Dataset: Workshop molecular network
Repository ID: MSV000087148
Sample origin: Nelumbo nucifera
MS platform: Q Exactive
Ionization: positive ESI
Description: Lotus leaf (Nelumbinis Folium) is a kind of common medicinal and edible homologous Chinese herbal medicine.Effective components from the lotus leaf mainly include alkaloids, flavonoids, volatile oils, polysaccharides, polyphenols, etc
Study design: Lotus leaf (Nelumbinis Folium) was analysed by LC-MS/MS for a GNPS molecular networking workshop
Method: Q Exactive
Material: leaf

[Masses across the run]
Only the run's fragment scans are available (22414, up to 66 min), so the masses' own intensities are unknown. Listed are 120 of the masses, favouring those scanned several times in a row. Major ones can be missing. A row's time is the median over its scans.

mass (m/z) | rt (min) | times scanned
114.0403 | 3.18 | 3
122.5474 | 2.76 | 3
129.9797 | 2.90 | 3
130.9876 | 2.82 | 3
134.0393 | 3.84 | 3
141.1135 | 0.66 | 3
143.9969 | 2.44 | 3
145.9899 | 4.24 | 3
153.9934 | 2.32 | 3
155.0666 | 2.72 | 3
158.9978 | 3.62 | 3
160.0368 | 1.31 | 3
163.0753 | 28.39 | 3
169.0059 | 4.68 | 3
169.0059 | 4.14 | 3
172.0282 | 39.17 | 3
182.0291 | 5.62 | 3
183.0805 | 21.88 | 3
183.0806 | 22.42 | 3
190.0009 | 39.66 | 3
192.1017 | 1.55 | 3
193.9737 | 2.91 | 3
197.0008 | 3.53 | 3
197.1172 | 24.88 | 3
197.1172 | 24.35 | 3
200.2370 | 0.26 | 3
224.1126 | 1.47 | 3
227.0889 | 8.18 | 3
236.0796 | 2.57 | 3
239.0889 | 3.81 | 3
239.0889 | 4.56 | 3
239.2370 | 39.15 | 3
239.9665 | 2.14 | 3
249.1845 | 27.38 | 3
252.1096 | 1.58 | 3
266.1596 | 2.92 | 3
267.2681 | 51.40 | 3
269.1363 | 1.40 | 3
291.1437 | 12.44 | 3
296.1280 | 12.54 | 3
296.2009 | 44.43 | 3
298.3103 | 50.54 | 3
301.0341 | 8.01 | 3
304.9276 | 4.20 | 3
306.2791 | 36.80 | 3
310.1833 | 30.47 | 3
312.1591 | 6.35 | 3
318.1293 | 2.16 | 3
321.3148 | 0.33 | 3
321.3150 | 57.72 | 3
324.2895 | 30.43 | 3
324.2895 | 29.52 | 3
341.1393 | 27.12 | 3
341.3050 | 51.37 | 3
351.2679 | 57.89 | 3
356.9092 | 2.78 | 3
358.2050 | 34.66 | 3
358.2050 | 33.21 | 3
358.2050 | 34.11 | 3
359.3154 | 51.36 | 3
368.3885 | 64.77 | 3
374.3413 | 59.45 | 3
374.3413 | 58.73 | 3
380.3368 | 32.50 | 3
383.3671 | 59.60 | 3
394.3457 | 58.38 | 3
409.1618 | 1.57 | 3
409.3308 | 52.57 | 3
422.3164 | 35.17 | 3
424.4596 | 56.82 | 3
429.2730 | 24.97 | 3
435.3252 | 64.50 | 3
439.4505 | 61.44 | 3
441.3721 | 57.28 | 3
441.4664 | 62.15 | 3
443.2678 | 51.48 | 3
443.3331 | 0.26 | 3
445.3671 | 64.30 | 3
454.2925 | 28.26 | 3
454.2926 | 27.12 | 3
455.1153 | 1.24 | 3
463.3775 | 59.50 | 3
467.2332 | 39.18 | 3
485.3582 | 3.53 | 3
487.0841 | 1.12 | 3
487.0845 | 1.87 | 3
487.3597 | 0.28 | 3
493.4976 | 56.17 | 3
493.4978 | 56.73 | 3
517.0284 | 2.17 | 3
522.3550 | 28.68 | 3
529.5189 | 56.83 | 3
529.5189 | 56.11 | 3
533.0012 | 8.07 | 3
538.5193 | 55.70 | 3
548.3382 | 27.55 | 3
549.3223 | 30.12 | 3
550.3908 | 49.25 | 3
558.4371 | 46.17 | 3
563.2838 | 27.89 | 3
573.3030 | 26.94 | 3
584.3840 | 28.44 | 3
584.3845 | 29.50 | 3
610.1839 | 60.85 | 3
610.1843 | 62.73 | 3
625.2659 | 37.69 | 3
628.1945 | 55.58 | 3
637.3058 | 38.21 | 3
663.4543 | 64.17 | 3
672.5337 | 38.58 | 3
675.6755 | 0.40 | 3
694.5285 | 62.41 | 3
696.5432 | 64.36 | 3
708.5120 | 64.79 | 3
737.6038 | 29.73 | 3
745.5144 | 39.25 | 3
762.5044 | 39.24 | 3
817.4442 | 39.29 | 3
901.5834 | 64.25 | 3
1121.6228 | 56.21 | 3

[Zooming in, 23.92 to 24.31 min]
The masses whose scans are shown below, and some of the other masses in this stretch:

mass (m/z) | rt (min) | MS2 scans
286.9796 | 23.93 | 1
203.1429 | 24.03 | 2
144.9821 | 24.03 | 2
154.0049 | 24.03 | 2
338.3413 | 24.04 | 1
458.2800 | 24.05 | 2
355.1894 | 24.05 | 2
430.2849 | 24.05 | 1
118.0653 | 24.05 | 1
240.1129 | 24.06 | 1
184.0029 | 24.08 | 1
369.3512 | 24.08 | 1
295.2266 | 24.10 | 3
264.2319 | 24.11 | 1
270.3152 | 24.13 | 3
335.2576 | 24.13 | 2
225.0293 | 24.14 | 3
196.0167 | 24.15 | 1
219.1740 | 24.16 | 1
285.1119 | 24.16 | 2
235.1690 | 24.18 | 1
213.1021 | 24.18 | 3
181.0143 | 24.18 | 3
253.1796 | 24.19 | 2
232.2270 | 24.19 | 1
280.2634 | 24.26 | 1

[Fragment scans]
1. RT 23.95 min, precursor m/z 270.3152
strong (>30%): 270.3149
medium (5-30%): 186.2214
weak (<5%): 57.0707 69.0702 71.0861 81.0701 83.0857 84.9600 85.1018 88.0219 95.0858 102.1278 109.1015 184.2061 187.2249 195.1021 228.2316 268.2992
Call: Ion formula probably C18H40N+. (p = 0.87). Likely class: Organonitrogen compounds. Possibly formed in the source.
Peak assignments: 270.3149 = C18H40N+ precursor; 186.2214 = C12H28N+; 184.2061 = C12H26N+; 102.1278 = C6H16N+; 85.1018 = C6H13+; 83.0857 = C6H11+; 71.0861 = C5H11+; 69.0702 = C5H9+; 57.0707 = C4H9+

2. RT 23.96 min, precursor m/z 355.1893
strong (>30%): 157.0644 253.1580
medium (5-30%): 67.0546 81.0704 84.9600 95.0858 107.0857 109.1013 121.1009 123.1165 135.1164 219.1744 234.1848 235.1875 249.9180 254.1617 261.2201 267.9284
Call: Likely formula C22H26O4 ([M+H]+, ion C22H27O4+). (p = 0.90). Likely class: Steroids and steroid derivatives.
Chance of each structure for C22H26O4 [M+H]+: 34% CC(=O)Oc1ccc2c(c1)CCC1C2=CCC2(C)C(OC(C)=O)CCC12; 66% none of these
Peak assignments: 253.1580 = C18H21O+; 219.1744 = C15H23O+; 157.0644 = C11H9O+; 135.1164 = C10H15+; 123.1165 = C9H15+; 121.1009 = C9H13+; 109.1013 = C8H13+; 107.0857 = C8H11+; 95.0858 = C7H11+; 81.0704 = C6H9+; 67.0546 = C5H7+

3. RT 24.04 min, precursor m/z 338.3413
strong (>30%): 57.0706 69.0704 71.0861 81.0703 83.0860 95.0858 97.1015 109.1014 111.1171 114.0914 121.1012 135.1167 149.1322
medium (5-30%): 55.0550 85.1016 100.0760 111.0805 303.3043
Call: Likely formula C22H43NO ([M+H]+, ion C22H44NO+). (p = 0.94). Likely class: Fatty Acyls.
Peak assignments: 303.3043 = C22H39+; 149.1322 = C11H17+; 135.1167 = C10H15+; 121.1012 = C9H13+; 114.0914 = C6H12NO+; 111.1171 = C8H15+; 111.0805 = C7H11O+; 109.1014 = C8H13+; 100.0760 = C5H10NO+; 97.1015 = C7H13+; 95.0858 = C7H11+; 85.1016 = C6H13+; 83.0860 = C6H11+; 81.0703 = C6H9+; 71.0861 = C5H11+; 69.0704 = C5H9+; 57.0706 = C4H9+; 55.0550 = C4H7+

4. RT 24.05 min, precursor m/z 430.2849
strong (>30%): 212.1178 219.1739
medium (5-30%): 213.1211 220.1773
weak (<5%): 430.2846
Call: Ion formula probably C28H36N3O+. (p = 0.63).
Chance of each structure for C28H35N3O [M+H]+: 13% CC(C)(C)c1cc(CNC(=Nc2ccccc2)Nc2ccccc2)cc(C(C)(C)C)c1O (in silico); 87% none of these
Peak assignments: 430.2846 = C28H36N3O+ precursor; 219.1739 = C15H23O+; 212.1178 = C13H14N3+

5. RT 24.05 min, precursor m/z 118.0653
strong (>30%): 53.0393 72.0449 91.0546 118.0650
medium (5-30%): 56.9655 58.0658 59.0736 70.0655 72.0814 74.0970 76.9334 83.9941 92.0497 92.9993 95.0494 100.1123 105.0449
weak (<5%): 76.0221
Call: Composition C8H8N+; not identified further.

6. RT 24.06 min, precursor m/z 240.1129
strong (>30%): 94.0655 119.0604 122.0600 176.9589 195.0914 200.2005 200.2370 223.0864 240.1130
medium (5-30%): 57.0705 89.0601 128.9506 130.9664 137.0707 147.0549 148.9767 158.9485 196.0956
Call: Likely formula C14H13N3O ([M+H]+, ion C14H14N3O+). (p = 0.95).
Peak assignments: 240.1130 = C14H14N3O+ precursor; 223.0864 = C14H11N2O+; 195.0914 = C13H11N2+; 147.0549 = C8H7N2O+; 137.0707 = C7H9N2O+; 122.0600 = C7H8NO+; 119.0604 = C7H7N2+; 94.0655 = C6H8N+; 57.0705 = C4H9+

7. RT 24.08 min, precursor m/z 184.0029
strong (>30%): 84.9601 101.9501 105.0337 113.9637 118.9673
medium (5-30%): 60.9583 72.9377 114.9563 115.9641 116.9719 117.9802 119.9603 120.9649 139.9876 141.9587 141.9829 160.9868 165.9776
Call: Likely inorganic or metal-containing ion. (p = 0.80)

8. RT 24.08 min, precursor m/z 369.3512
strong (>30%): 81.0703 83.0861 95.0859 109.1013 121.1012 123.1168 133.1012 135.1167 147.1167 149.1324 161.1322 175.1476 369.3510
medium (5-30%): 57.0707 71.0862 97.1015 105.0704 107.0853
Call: Composition C27H45+; not identified further. (p = 1.00).
Peak assignments: 369.3510 = C27H45+ precursor; 175.1476 = C13H19+; 161.1322 = C12H17+; 149.1324 = C11H17+; 147.1167 = C11H15+; 135.1167 = C10H15+; 133.1012 = C10H13+; 123.1168 = C9H15+; 121.1012 = C9H13+; 109.1013 = C8H13+; 107.0853 = C8H11+; 105.0704 = C8H9+; 97.1015 = C7H13+; 95.0859 = C7H11+; 83.0861 = C6H11+; 81.0703 = C6H9+; 71.0862 = C5H11+; 57.0707 = C4H9+

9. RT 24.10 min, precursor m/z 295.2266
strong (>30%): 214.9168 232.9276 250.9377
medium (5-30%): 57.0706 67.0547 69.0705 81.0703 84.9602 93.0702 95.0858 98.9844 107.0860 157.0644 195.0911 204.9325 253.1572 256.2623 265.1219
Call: Likely formula C18H30O3 ([M+H]+, ion C18H31O3+). Much of the strong signal is not assigned to this ion.

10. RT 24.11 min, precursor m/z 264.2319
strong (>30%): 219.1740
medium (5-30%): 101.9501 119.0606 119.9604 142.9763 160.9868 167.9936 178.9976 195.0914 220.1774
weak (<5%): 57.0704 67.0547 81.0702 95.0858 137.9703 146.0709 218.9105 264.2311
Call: Composition C17H30NO+; not identified further. (p = 0.92). Likely class: Benzene and substituted derivatives.
Peak assignments: 264.2311 = C17H30NO+ precursor; 219.1740 = C15H23O+; 95.0858 = C7H11+

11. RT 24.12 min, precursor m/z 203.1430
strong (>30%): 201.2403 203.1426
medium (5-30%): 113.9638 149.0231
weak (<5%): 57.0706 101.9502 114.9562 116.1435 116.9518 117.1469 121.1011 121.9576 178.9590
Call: Composition C14H19O+; not identified further. Possibly formed in the source. Much of the strong signal is not assigned to this ion.

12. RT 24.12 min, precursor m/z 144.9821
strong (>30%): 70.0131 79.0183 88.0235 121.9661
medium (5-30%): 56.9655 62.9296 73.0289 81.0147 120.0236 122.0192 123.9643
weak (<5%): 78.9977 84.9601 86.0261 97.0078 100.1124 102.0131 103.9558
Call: Not annotated.

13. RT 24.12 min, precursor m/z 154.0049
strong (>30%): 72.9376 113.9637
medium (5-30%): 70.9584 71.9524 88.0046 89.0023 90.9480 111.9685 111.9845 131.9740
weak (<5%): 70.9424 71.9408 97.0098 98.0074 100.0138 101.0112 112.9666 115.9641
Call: Likely inorganic or metal-containing ion. (p = 0.80)

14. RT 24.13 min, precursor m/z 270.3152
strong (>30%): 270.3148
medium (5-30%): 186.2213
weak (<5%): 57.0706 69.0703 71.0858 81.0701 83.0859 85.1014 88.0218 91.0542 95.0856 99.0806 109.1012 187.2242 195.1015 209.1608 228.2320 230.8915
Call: Composition C18H40N+; not identified further. (p = 0.99). Likely class: Organonitrogen compounds. Possibly formed in the source.
Peak assignments: 270.3148 = C18H40N+ precursor; 186.2213 = C12H28N+; 85.1014 = C6H13+; 83.0859 = C6H11+; 71.0858 = C5H11+; 69.0703 = C5H9+; 57.0706 = C4H9+

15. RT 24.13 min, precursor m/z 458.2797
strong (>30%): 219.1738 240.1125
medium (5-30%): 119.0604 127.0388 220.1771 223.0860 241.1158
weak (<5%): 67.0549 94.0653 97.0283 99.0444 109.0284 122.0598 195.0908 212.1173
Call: Tentative formulas, best first: C21H40N5O4S+, score 0.08. By mass alone: 127.0388 C6H7O3+, 119.0604 C7H7N2+.

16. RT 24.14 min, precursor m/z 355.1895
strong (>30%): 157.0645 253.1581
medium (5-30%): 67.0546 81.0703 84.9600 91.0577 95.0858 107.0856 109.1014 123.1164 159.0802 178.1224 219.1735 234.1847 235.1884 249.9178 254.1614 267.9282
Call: Likely formula C22H26O4 ([M+H]+, ion C22H27O4+). (p = 0.93).
Chance of each structure for C22H26O4 [M+H]+: 13% CC(=O)Oc1ccc2c(c1)C=CC1C2CCC2(C)C(OC(C)=O)CCC12 (in silico); 87% none of these
Peak assignments: 253.1581 = C18H21O+; 159.0802 = C11H11O+; 157.0645 = C11H9O+; 123.1164 = C9H15+; 109.1014 = C8H13+; 107.0856 = C8H11+; 95.0858 = C7H11+; 81.0703 = C6H9+; 67.0546 = C5H7+

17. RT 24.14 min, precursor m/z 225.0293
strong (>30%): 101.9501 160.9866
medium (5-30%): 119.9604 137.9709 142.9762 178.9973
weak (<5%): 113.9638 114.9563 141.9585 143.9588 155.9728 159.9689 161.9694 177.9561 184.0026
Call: Likely inorganic or metal-containing ion. (p = 0.80)

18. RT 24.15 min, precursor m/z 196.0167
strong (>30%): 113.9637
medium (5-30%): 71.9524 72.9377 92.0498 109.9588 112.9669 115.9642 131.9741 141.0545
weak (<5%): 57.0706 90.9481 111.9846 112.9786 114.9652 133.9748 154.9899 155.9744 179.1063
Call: Likely inorganic or metal-containing ion. (p = 0.80)

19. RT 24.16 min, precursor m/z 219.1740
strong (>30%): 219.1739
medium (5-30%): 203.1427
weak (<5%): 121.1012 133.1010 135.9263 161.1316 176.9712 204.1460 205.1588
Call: Likely formula C15H22O ([M+H]+, ion C15H23O+). (p = 0.93).
Chance of each structure for C15H22O [M+H]+: 16% 3,5-Di-tert-butylbenzaldehyde, CC(C)(C)c1cc(C=O)cc(C(C)(C)C)c1; 84% none of these
Peak assignments: 219.1739 = C15H23O+ precursor; 205.1588 = C14H21O+; 203.1427 = C14H19O+; 133.1010 = C10H13+; 121.1012 = C9H13+

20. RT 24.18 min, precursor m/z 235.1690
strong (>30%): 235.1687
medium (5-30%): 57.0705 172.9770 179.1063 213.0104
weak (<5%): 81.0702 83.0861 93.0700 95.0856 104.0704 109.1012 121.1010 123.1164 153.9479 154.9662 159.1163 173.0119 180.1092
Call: Composition C15H23O2+; not identified further. (p = 1.00).
Peak assignments: 235.1687 = C15H23O2+ precursor; 179.1063 = C11H15O2+; 159.1163 = C12H15+; 123.1164 = C9H15+; 121.1010 = C9H13+; 109.1012 = C8H13+; 95.0856 = C7H11+; 93.0700 = C7H9+; 83.0861 = C6H11+; 81.0702 = C6H9+; 57.0705 = C4H9+

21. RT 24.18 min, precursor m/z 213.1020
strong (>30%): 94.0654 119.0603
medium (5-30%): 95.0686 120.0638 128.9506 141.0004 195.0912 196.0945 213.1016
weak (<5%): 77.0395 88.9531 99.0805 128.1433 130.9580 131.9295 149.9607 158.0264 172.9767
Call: [M+H]+ of C13H12N2O, probably 1,3-Diphenylurea, O=C(Nc1ccccc1)Nc1ccccc1. (p = 0.73). Likely class: Benzene and substituted derivatives.
Chance of each structure for C13H12N2O [M+H]+: 73% 1,3-Diphenylurea, O=C(Nc1ccccc1)Nc1ccccc1; 27% none of these
Peak assignments: 213.1016 = C13H13N2O+ precursor; 195.0912 = C13H11N2+; 119.0603 = C7H7N2+; 94.0654 = C6H8N+ (*Nc1ccccc1)

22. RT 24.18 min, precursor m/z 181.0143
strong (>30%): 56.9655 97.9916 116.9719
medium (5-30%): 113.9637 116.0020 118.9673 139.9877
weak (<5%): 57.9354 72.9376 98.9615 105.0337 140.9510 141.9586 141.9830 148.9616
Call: Likely inorganic or metal-containing ion. (p = 0.80)

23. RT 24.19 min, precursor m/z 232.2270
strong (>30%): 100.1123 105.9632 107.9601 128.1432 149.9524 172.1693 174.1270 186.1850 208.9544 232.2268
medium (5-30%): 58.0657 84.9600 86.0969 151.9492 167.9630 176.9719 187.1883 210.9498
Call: Ion formula probably C13H30NO2+. (p = 0.79).
Peak assignments: 232.2268 = C13H30NO2+ precursor; 186.1850 = C11H24NO+; 172.1693 = C10H22NO+; 128.1432 = C8H18N+; 100.1123 = C6H14N+; 86.0969 = C5H12N+; 58.0657 = C3H8N+

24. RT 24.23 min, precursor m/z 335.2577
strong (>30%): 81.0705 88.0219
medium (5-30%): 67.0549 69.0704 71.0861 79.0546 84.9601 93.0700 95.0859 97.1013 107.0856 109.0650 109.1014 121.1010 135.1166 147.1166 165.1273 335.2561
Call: Composition C21H35O3+; not identified further. (p = 1.00).
Peak assignments: 335.2561 = C21H35O3+ precursor; 165.1273 = C11H17O+; 147.1166 = C11H15+; 135.1166 = C10H15+; 121.1010 = C9H13+; 109.1014 = C8H13+; 109.0650 = C7H9O+; 107.0856 = C8H11+; 97.1013 = C7H13+; 95.0859 = C7H11+; 93.0700 = C7H9+; 81.0705 = C6H9+; 79.0546 = C6H7+; 71.0861 = C5H11+; 69.0704 = C5H9+; 67.0549 = C5H7+

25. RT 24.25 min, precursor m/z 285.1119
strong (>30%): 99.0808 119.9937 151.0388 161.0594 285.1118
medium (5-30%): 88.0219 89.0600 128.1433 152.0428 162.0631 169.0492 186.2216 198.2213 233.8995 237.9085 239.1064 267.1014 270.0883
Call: Likely formula C17H16O4 ([M+H]+, ion C17H17O4+). (p = 0.96).
Chance of each structure for C17H16O4 [M+H]+: 6% Isoliquiritigenin 4,4'-dimethyl ether, COc1ccc(C=CC(=O)c2ccc(OC)cc2O)cc1; 4% COc1ccc(C2CC(=O)c3ccc(OC)cc3O2)cc1; 90% none of these
Peak assignments: 285.1118 = C17H17O4+ precursor; 267.1014 = C17H15O3+; 239.1064 = C16H15O2+; 169.0492 = C8H9O4+; 161.0594 = C10H9O2+; 151.0388 = C8H7O3+; 99.0808 = C6H11O+

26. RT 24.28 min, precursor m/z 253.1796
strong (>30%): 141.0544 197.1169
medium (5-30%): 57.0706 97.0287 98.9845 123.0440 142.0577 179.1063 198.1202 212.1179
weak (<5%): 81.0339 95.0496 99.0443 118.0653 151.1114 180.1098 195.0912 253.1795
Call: Likely formula C15H24O3 ([M+H]+, ion C15H25O3+). (p = 0.93).
Chance of each structure for C15H24O3 [M+H]+: 7% 5,7-ditert-butyl-8-oxabicyclo[3.2.1]octane-3,6-dione, CC(C)(C)C1C(=O)C2(C(C)(C)C)CC(=O)CC1O2; 4% CC(C)(C)CC(=O)C=CC=CC(=O)OC(C)(C)C (in silico); 89% none of these
Peak assignments: 253.1795 = C15H25O3+ precursor; 197.1169 = C11H17O3+; 179.1063 = C11H15O2+; 141.0544 = C7H9O3+; 123.0440 = C7H7O2+; 97.0287 = C5H5O2+; 57.0706 = C4H9+

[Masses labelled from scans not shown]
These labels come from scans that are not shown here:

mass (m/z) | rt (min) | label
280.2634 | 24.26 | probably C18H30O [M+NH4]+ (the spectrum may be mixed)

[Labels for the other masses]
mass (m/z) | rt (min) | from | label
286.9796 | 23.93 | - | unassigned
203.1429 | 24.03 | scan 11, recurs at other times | probably C14H19O+ (the spectrum may be mixed) (perhaps background, or a peak's tail)
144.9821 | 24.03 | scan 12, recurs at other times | unassigned (perhaps background, or a peak's tail)
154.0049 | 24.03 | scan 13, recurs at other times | probably an inorganic or metal-containing ion (perhaps background, or a peak's tail)
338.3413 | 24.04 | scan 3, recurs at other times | probably C22H43NO [M+H]+ (perhaps background, or a peak's tail)
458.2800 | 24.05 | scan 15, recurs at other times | unassigned (perhaps background, or a peak's tail)
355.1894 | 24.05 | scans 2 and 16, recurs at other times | probably C22H26O4 [M+H]+ (perhaps background, or a peak's tail)
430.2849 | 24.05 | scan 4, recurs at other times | tentatively C28H36N3O+ (perhaps background, or a peak's tail)
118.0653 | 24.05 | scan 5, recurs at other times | probably C8H8N+ (perhaps background, or a peak's tail)
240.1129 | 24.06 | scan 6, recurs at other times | probably C14H13N3O [M+H]+ (perhaps background, or a peak's tail)
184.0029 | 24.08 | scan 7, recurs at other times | probably an inorganic or metal-containing ion (perhaps background, or a peak's tail)
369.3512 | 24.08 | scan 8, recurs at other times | C27H45+ (perhaps background, or a peak's tail)
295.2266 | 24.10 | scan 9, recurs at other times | probably C18H30O3 [M+H]+ (the spectrum may be mixed) (perhaps background, or a peak's tail)
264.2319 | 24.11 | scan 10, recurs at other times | C17H30NO+ (perhaps background, or a peak's tail)
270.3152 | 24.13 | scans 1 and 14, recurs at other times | tentatively C18H40N+ (perhaps background, or a peak's tail)
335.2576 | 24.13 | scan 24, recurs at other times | C21H35O3+ (perhaps background, or a peak's tail)
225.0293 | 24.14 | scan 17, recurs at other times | probably an inorganic or metal-containing ion (perhaps background, or a peak's tail)
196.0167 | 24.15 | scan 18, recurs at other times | probably an inorganic or metal-containing ion (perhaps background, or a peak's tail)
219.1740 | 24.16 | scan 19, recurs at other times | probably C15H22O [M+H]+ (perhaps background, or a peak's tail)
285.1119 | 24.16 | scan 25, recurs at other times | probably C17H16O4 [M+H]+ (perhaps background, or a peak's tail)
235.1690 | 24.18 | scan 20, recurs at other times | C15H23O2+ (perhaps background, or a peak's tail)
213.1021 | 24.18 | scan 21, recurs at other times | likely 1,3-Diphenylurea, C13H12N2O [M+H]+, usually a lab contaminant (perhaps background, or a peak's tail)
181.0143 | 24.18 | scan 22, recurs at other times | probably an inorganic or metal-containing ion (perhaps background, or a peak's tail)
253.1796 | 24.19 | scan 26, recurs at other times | probably C15H24O3 [M+H]+ (perhaps background, or a peak's tail)
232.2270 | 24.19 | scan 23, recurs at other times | tentatively C13H30NO2+ (perhaps background, or a peak's tail)